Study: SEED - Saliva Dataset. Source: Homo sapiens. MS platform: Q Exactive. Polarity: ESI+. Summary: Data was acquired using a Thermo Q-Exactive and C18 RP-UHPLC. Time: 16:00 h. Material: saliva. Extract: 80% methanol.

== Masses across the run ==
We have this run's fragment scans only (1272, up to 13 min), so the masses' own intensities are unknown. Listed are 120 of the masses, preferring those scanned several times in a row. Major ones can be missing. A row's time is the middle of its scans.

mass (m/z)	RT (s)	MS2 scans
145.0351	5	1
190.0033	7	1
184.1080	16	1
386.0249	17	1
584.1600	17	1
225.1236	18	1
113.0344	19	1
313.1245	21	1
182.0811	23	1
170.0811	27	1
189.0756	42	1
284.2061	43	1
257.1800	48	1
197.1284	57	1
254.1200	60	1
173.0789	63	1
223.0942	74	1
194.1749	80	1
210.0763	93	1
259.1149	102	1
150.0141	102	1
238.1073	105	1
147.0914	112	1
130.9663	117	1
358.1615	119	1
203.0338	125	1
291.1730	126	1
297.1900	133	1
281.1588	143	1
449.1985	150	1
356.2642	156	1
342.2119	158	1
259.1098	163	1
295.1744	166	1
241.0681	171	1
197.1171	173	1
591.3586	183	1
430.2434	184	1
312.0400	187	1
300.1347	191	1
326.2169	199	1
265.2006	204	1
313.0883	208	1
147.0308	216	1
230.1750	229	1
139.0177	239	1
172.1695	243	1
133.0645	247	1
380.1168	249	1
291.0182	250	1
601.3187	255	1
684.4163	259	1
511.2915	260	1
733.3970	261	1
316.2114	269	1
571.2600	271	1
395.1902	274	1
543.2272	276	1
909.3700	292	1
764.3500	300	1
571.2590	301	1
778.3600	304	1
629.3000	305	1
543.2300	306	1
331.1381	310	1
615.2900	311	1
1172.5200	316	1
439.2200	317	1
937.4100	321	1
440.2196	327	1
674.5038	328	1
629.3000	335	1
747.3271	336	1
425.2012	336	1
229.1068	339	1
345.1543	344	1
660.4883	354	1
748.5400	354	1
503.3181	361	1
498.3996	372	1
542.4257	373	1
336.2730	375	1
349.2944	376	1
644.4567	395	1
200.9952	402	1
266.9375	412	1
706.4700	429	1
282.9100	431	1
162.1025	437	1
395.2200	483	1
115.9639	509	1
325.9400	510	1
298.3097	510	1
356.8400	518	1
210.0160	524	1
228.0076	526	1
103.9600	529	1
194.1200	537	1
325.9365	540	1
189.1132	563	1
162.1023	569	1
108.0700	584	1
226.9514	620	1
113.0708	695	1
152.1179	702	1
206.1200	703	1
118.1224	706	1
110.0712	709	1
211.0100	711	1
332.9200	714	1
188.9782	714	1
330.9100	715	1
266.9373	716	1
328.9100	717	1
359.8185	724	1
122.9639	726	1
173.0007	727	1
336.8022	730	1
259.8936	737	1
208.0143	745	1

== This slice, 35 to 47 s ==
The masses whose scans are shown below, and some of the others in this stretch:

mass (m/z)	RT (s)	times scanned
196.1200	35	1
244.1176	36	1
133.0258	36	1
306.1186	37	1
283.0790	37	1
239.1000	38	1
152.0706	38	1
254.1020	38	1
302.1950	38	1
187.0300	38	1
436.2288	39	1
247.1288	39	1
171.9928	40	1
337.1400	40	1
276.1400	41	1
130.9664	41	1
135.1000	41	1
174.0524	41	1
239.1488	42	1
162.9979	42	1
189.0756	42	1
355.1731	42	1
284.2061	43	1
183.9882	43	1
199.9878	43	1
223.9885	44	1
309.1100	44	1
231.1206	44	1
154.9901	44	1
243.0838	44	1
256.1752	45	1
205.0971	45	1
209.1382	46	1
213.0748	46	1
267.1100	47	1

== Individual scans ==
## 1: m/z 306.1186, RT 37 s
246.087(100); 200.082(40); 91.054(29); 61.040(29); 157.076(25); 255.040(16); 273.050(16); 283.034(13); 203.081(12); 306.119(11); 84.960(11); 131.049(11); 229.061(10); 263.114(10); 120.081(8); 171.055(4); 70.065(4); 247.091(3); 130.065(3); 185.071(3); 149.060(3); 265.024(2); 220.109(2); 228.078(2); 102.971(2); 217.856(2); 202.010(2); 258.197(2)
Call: Composition C12H20NO8+; not identified further. This scan alone may not settle the call. Some main peaks are unassigned, so the spectrum may be mixed.

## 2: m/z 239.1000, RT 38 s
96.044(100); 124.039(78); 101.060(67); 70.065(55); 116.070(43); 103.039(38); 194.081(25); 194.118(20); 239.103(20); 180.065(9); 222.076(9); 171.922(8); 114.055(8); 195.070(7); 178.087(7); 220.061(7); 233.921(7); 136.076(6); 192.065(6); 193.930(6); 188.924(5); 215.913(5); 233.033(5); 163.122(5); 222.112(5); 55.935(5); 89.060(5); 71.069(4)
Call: Ion formula probably C9H16N2NaO4+. This ion alone may not settle the call.
Peak assignments:
  70.065 C4H8N+
  89.060 C4H9O2+
  96.044 C5H6NO+
  101.060 C5H9O2+
  103.039 C4H7O3+
  114.055 C5H8NO2+
  116.070 C5H10NO2+
  124.039 C6H6NO2+
  136.076 C8H10NO+
  180.065 C9H10NO3+
  239.103 C9H16N2NaO4+ (precursor)

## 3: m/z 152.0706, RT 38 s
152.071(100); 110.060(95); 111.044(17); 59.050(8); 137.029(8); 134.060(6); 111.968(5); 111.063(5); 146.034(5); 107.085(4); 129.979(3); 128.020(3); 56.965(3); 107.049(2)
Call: [M+H]+ of C8H9NO2, probably Acetaminophen, CC(=O)Nc1ccc(O)cc1.
Structure candidates for C8H9NO2 [M+H]+, most likely first:
  87% Acetaminophen, CC(=O)Nc1ccc(O)cc1
  13% something else
Peak assignments:
  59.050 C3H7O+ (C5H3NO lost)
  110.060 C6H8NO+ (C2H2O lost)
  111.044 C6H7O2+ (C2H3N lost)
  134.060 C8H8NO+ (H2O lost)
  152.071 C8H10NO2+ (precursor)

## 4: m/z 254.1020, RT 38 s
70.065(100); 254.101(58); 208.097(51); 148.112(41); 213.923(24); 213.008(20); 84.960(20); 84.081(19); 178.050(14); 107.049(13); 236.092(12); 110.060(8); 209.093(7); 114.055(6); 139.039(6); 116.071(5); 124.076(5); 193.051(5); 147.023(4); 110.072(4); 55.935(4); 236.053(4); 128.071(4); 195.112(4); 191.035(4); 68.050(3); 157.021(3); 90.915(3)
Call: Likely formula C12H15NO5 ([M+H]+, ion C12H16NO5+). Class: Carboxylic acids and derivatives.
Peak assignments:
  70.065 C4H8N+
  84.081 C5H10N+
  107.049 C7H7O+
  110.060 C6H8NO+
  114.055 C5H8NO2+
  116.071 C5H10NO2+
  124.076 C7H10NO+
  128.071 C6H10NO2+
  139.039 C7H7O3+
  148.112 C10H14N+
  178.050 C9H8NO3+ (C3H8O2 lost)
  208.097 C11H14NO3+ (CH2O2 lost)
  236.092 C12H14NO4+ (H2O lost)
  254.101 C12H16NO5+ (precursor)

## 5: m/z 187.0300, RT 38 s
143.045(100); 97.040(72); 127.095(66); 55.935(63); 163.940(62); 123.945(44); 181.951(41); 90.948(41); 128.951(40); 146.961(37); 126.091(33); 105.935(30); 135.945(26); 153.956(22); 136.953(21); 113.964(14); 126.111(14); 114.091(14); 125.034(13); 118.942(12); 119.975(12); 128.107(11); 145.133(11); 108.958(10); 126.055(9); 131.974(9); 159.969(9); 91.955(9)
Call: Small ions: 126.055 C6H8NO2+, 125.034 C5H5N2O2+, 97.040 C4H5N2O+.

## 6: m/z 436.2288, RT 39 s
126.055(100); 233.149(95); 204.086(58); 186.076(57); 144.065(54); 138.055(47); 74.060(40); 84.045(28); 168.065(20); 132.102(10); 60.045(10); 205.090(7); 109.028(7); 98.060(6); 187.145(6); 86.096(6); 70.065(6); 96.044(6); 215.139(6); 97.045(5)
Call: Likely formula C18H33N3O9 ([M+H]+, ion C18H34N3O9+). Class: Organooxygen compounds.
Structure candidates for C18H33N3O9 [M+H]+, most likely first:
  10% CC(=O)NC1C(OC(C)C(N)C(=O)NC(CC(C)C)C(=O)O)OC(CO)C(O)C1O (in silico)
  6% CCC(C)C(NC(=O)C(N)C(C)OC1OC(CO)C(O)C(O)C1NC(C)=O)C(=O)O (in silico)
  84% something else
Peak assignments:
  60.045 C2H6NO+
  70.065 C4H8N+
  74.060 C3H8NO+
  84.045 C4H6NO+
  86.096 C5H12N+
  96.044 C5H6NO+
  98.060 C5H8NO+
  109.028 C6H5O2+
  126.055 C6H8NO2+
  132.102 C6H14NO2+
  138.055 C7H8NO2+
  144.065 C6H10NO3+
  168.065 C8H10NO3+
  186.076 C8H12NO4+
  187.145 C9H19N2O2+
  204.086 C8H14NO5+
  215.139 C10H19N2O3+
  233.149 C10H21N2O4+

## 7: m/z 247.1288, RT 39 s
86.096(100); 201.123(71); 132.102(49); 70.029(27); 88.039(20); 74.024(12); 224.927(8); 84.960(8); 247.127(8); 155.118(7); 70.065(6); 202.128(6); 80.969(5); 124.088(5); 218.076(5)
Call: Likely formula C10H18N2O5 ([M+H]+, ion C10H19N2O5+).
Structure candidates for C10H18N2O5 [M+H]+, most likely first:
  43% beta-Aspartylleucine, CC(C)CC(NC(=O)CC(N)C(=O)O)C(=O)O
  3% Asp-Ile, CCC(C)C(NC(=O)C(N)CC(=O)O)C(=O)O
  54% something else
Peak assignments:
  70.029 C3H4NO+
  70.065 C4H8N+
  74.024 C2H4NO2+
  86.096 C5H12N+
  88.039 C3H6NO2+
  132.102 C6H14NO2+
  155.118 C8H15N2O+ (C2H4O4 lost)
  201.123 C9H17N2O3+ (CH2O2 lost)
  247.127 C10H19N2O5+ (precursor)

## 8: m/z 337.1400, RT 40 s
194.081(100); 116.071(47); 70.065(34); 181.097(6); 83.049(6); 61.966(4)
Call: Ion formula probably C16H21N2O6+.
Structure candidates for C16H20N2O6 [M+H]+, most likely first:
  12% O=C(O)C1CCCN1C(=O)CCN1C(=O)C2C3CCC(O3)C2C1=O
  88% something else
Peak assignments:
  70.065 C4H8N+
  83.049 C5H7O+
  116.071 C5H10NO2+
  181.097 C9H13N2O2+
  194.081 C10H12NO3+

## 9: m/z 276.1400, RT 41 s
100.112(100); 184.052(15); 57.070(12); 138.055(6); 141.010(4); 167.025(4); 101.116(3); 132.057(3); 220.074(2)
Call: Small ions: 100.112 C6H14N+, 57.070 C4H9+.

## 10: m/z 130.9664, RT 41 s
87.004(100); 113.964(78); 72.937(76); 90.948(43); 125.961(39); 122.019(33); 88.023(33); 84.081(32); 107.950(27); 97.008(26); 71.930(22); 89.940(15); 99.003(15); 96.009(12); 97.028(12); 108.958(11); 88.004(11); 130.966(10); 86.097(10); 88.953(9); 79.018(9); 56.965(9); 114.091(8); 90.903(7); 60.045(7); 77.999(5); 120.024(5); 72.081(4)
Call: Likely iron adduct ion: FeC2H5NO2+.

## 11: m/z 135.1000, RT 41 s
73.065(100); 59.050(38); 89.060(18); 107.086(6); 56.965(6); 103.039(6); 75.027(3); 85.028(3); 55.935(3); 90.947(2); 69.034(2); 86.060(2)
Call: Likely formula C6H14O3 ([M+H]+, ion C6H15O3+). Class: Organooxygen compounds.
Structure candidates for C6H14O3 [M+H]+, most likely first:
  38% 2-(2-Ethoxyethoxy)ethanol, CCOCCOCCO
  62% something else
Peak assignments:
  59.050 C3H7O+ (C3H8O2 lost)
  73.065 C4H9O+ (C2H6O2 lost)
  89.060 C4H9O2+ (C2H6O lost)

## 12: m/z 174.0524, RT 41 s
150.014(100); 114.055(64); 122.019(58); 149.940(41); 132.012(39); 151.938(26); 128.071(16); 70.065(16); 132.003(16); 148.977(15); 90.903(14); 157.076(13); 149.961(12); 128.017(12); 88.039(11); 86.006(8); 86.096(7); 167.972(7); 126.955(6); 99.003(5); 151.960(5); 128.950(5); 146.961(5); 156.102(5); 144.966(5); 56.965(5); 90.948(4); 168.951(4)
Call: Elutes with scan 3, and the two masses fit one molecule, C8H9NO2, as [M+H]+ there and [M+Na]+ here. The ion is then C8H9NNaO2+.

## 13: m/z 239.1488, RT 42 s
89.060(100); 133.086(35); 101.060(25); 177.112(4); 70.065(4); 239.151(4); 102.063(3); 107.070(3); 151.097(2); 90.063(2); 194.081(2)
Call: Composition C10H23O6+; not identified further. Class: Organooxygen compounds. May be an in-source fragment.
Peak assignments:
  89.060 C4H9O2+
  101.060 C5H9O2+
  133.086 C6H13O3+
  177.112 C8H17O4+ (C2H6O2 lost)
  239.151 C10H23O6+ (precursor)

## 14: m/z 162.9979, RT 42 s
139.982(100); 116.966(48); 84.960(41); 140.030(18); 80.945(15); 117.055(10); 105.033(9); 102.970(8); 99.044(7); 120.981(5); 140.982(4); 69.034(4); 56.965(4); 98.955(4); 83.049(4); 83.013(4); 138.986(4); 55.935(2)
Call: Likely inorganic or metal-containing ion. This scan alone may not settle the call.

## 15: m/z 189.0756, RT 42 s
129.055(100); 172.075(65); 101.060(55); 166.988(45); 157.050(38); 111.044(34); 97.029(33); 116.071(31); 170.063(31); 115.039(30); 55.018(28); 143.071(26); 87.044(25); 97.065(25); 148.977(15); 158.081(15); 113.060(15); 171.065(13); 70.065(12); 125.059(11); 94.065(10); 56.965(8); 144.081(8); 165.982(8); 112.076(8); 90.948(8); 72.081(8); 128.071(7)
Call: Precursor loses CH4O to 157.050, CH2O2 to 143.071, C2H4O2 to 129.055, CH2O2 + H2O to 125.059. Small ions: 143.071 C7H11O3+, 129.055 C6H9O3+, 128.071 C6H10NO2+, 116.071 C5H10NO2+, 115.039 C5H7O3+, 113.060 C6H9O2+, 112.076 C6H10NO+, 111.044 C6H7O2+, 101.060 C5H9O2+, 97.065 C6H9O+, 97.029 C5H5O2+, 94.065 C6H8N+, 87.044 C4H7O2+, 70.065 C4H8N+, 55.018 C3H3O+.

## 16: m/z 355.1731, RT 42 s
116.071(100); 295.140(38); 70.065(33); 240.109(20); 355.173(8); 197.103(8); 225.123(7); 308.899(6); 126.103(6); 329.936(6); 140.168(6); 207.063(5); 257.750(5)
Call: Small ions: 116.071 C5H10NO2+, 70.065 C4H8N+. Commonly read as 70.065 (proline immonium), though other structures fit.

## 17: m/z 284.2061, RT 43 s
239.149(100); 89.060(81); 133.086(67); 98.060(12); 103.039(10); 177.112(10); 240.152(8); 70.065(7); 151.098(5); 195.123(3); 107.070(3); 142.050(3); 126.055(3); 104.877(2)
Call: Tentatively 3,6,9,12,15-Pentaoxaheptadecan-1-ol, CCOCCOCCOCCOCCOCCO (C12H26O6, [M+NH4]+). Class: Organooxygen compounds.
Structure candidates for C12H26O6 [M+NH4]+, most likely first:
  54% 3,6,9,12,15-Pentaoxaheptadecan-1-ol, CCOCCOCCOCCOCCOCCO
  46% something else
Peak assignments:
  89.060 C4H9O2+
  103.039 C4H7O3+
  133.086 C6H13O3+
  239.149 C10H23O6+ (C2H7N lost)

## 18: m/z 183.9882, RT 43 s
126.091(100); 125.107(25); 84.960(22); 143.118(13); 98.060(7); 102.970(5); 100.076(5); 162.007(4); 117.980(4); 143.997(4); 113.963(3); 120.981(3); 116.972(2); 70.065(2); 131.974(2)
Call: Likely inorganic or metal-containing ion. This scan alone may not settle the call.

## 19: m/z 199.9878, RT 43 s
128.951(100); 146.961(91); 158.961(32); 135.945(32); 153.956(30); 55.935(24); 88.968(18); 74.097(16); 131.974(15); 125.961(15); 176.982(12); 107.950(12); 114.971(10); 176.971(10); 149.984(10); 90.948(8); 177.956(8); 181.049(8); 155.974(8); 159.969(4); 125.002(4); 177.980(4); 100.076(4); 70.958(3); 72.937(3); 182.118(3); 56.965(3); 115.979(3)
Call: Likely inorganic or metal-containing ion.

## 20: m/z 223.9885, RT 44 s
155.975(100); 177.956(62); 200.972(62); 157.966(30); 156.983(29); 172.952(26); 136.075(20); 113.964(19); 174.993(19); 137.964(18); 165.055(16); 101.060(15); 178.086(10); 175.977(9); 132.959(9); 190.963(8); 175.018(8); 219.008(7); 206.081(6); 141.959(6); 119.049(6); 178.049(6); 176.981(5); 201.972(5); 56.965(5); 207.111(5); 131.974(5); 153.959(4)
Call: Likely inorganic or metal-containing ion.

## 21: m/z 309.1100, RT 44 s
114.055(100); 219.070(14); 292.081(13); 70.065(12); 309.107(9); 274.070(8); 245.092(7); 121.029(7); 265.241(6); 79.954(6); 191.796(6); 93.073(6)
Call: Small ions: 114.055 C5H8NO2+, 70.065 C4H8N+.

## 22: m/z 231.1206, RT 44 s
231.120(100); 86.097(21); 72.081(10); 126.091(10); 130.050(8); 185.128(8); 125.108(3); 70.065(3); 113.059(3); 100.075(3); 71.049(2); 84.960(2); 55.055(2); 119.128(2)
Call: Small ions: 126.091 C7H12NO+, 125.108 C7H13N2+, 86.097 C5H12N+, 72.081 C4H10N+, 70.065 C4H8N+, 55.055 C4H7+. Commonly read as 86.097 (leucine or isoleucine immonium), 70.065 (proline immonium), though other structures fit.

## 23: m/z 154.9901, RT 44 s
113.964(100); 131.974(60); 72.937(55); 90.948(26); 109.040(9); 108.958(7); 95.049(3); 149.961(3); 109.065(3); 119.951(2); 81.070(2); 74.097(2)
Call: Likely inorganic or metal-containing ion.

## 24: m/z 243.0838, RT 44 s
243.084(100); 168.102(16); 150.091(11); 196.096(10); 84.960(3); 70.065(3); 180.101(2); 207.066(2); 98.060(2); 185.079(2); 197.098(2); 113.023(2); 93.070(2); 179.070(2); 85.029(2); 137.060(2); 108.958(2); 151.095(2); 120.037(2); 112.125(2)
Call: Small ions: 150.091 C9H12NO+, 93.070 C7H9+, 85.029 C4H5O2+, 70.065 C4H8N+. Commonly read as 70.065 (proline immonium), though other structures fit.

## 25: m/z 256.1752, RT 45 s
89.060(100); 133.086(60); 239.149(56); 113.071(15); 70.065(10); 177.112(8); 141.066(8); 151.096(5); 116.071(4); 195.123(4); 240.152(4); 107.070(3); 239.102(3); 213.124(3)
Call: [M+NH4]+ of C10H22O6; probably pentaethylene glycol, OCCOCCOCCOCCOCCO or a near isomer. Class: Organooxygen compounds.
Structure candidates for C10H22O6 [M+NH4]+, most likely first:
  45% pentaethylene glycol, OCCOCCOCCOCCOCCO
  55% something else
Peak assignments:
  89.060 C4H9O2+
  133.086 C6H13O3+
  151.096 C6H15O4+
  177.112 C8H17O4+
  195.123 C8H19O5+ (C2H7NO lost)
  239.149 C10H23O6+ (NH3 lost)

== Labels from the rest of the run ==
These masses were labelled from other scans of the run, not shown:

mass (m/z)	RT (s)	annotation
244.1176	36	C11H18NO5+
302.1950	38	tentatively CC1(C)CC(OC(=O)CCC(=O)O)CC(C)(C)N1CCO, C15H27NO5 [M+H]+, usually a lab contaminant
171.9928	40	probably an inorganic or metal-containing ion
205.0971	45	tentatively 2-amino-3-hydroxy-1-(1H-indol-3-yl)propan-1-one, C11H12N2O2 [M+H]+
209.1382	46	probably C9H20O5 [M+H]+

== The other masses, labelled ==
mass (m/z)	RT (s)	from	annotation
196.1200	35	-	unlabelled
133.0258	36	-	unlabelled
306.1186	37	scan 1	probably C12H20NO8+ (the spectrum may be mixed)
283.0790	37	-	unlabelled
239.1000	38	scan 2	tentatively C9H16N2NaO4+
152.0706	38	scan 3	likely Acetaminophen, C8H9NO2 [M+H]+
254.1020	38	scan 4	probably C12H15NO5 [M+H]+
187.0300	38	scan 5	unlabelled
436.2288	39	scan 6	probably C18H33N3O9 [M+H]+
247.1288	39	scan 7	probably C10H18N2O5 [M+H]+
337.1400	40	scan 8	tentatively C16H21N2O6+
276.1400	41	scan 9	unlabelled
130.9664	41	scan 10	probably an iron adduct ion
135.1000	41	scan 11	probably C6H14O3 [M+H]+
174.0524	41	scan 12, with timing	probably [M+Na]+ of the molecule that gives 152.0706 (likely Acetaminophen)
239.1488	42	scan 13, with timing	probably [M+H]+ of the molecule that gives 256.1752 (likely pentaethylene glycol or an isomer), usually a lab contaminant
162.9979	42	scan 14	probably an inorganic or metal-containing ion
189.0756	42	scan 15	unlabelled
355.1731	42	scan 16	unlabelled
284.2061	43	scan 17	tentatively 3,6,9,12,15-Pentaoxaheptadecan-1-ol, C12H26O6 [M+NH4]+, usually a lab contaminant
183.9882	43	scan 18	probably an inorganic or metal-containing ion
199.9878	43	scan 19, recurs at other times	probably an inorganic or metal-containing ion (perhaps background, or a peak's tail)
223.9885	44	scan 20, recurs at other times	probably an inorganic or metal-containing ion (perhaps background, or a peak's tail)
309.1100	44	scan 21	unlabelled
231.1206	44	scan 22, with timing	probably [M+Na]+ of the molecule that gives 209.1382 (C9H20O5)
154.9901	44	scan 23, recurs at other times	probably an inorganic or metal-containing ion (perhaps background, or a peak's tail)
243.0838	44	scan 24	unlabelled
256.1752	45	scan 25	likely pentaethylene glycol or an isomer, C10H22O6 [M+NH4]+, usually a lab contaminant
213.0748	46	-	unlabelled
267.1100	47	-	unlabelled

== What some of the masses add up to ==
- At 38 s, 2 masses probably come from one molecule, likely Acetaminophen (C8H9NO2): 152.0706 [M+H]+ and 174.0524 [M+Na]+.
- At 45 s, 2 masses probably come from one molecule, likely pentaethylene glycol or an isomer (C10H22O6), usually a lab contaminant: 256.1752 [M+NH4]+ and 239.1488 [M+H]+.
- At 46 s, 2 masses probably come from one molecule, C9H20O5: 209.1382 [M+H]+ and 231.1206 [M+Na]+.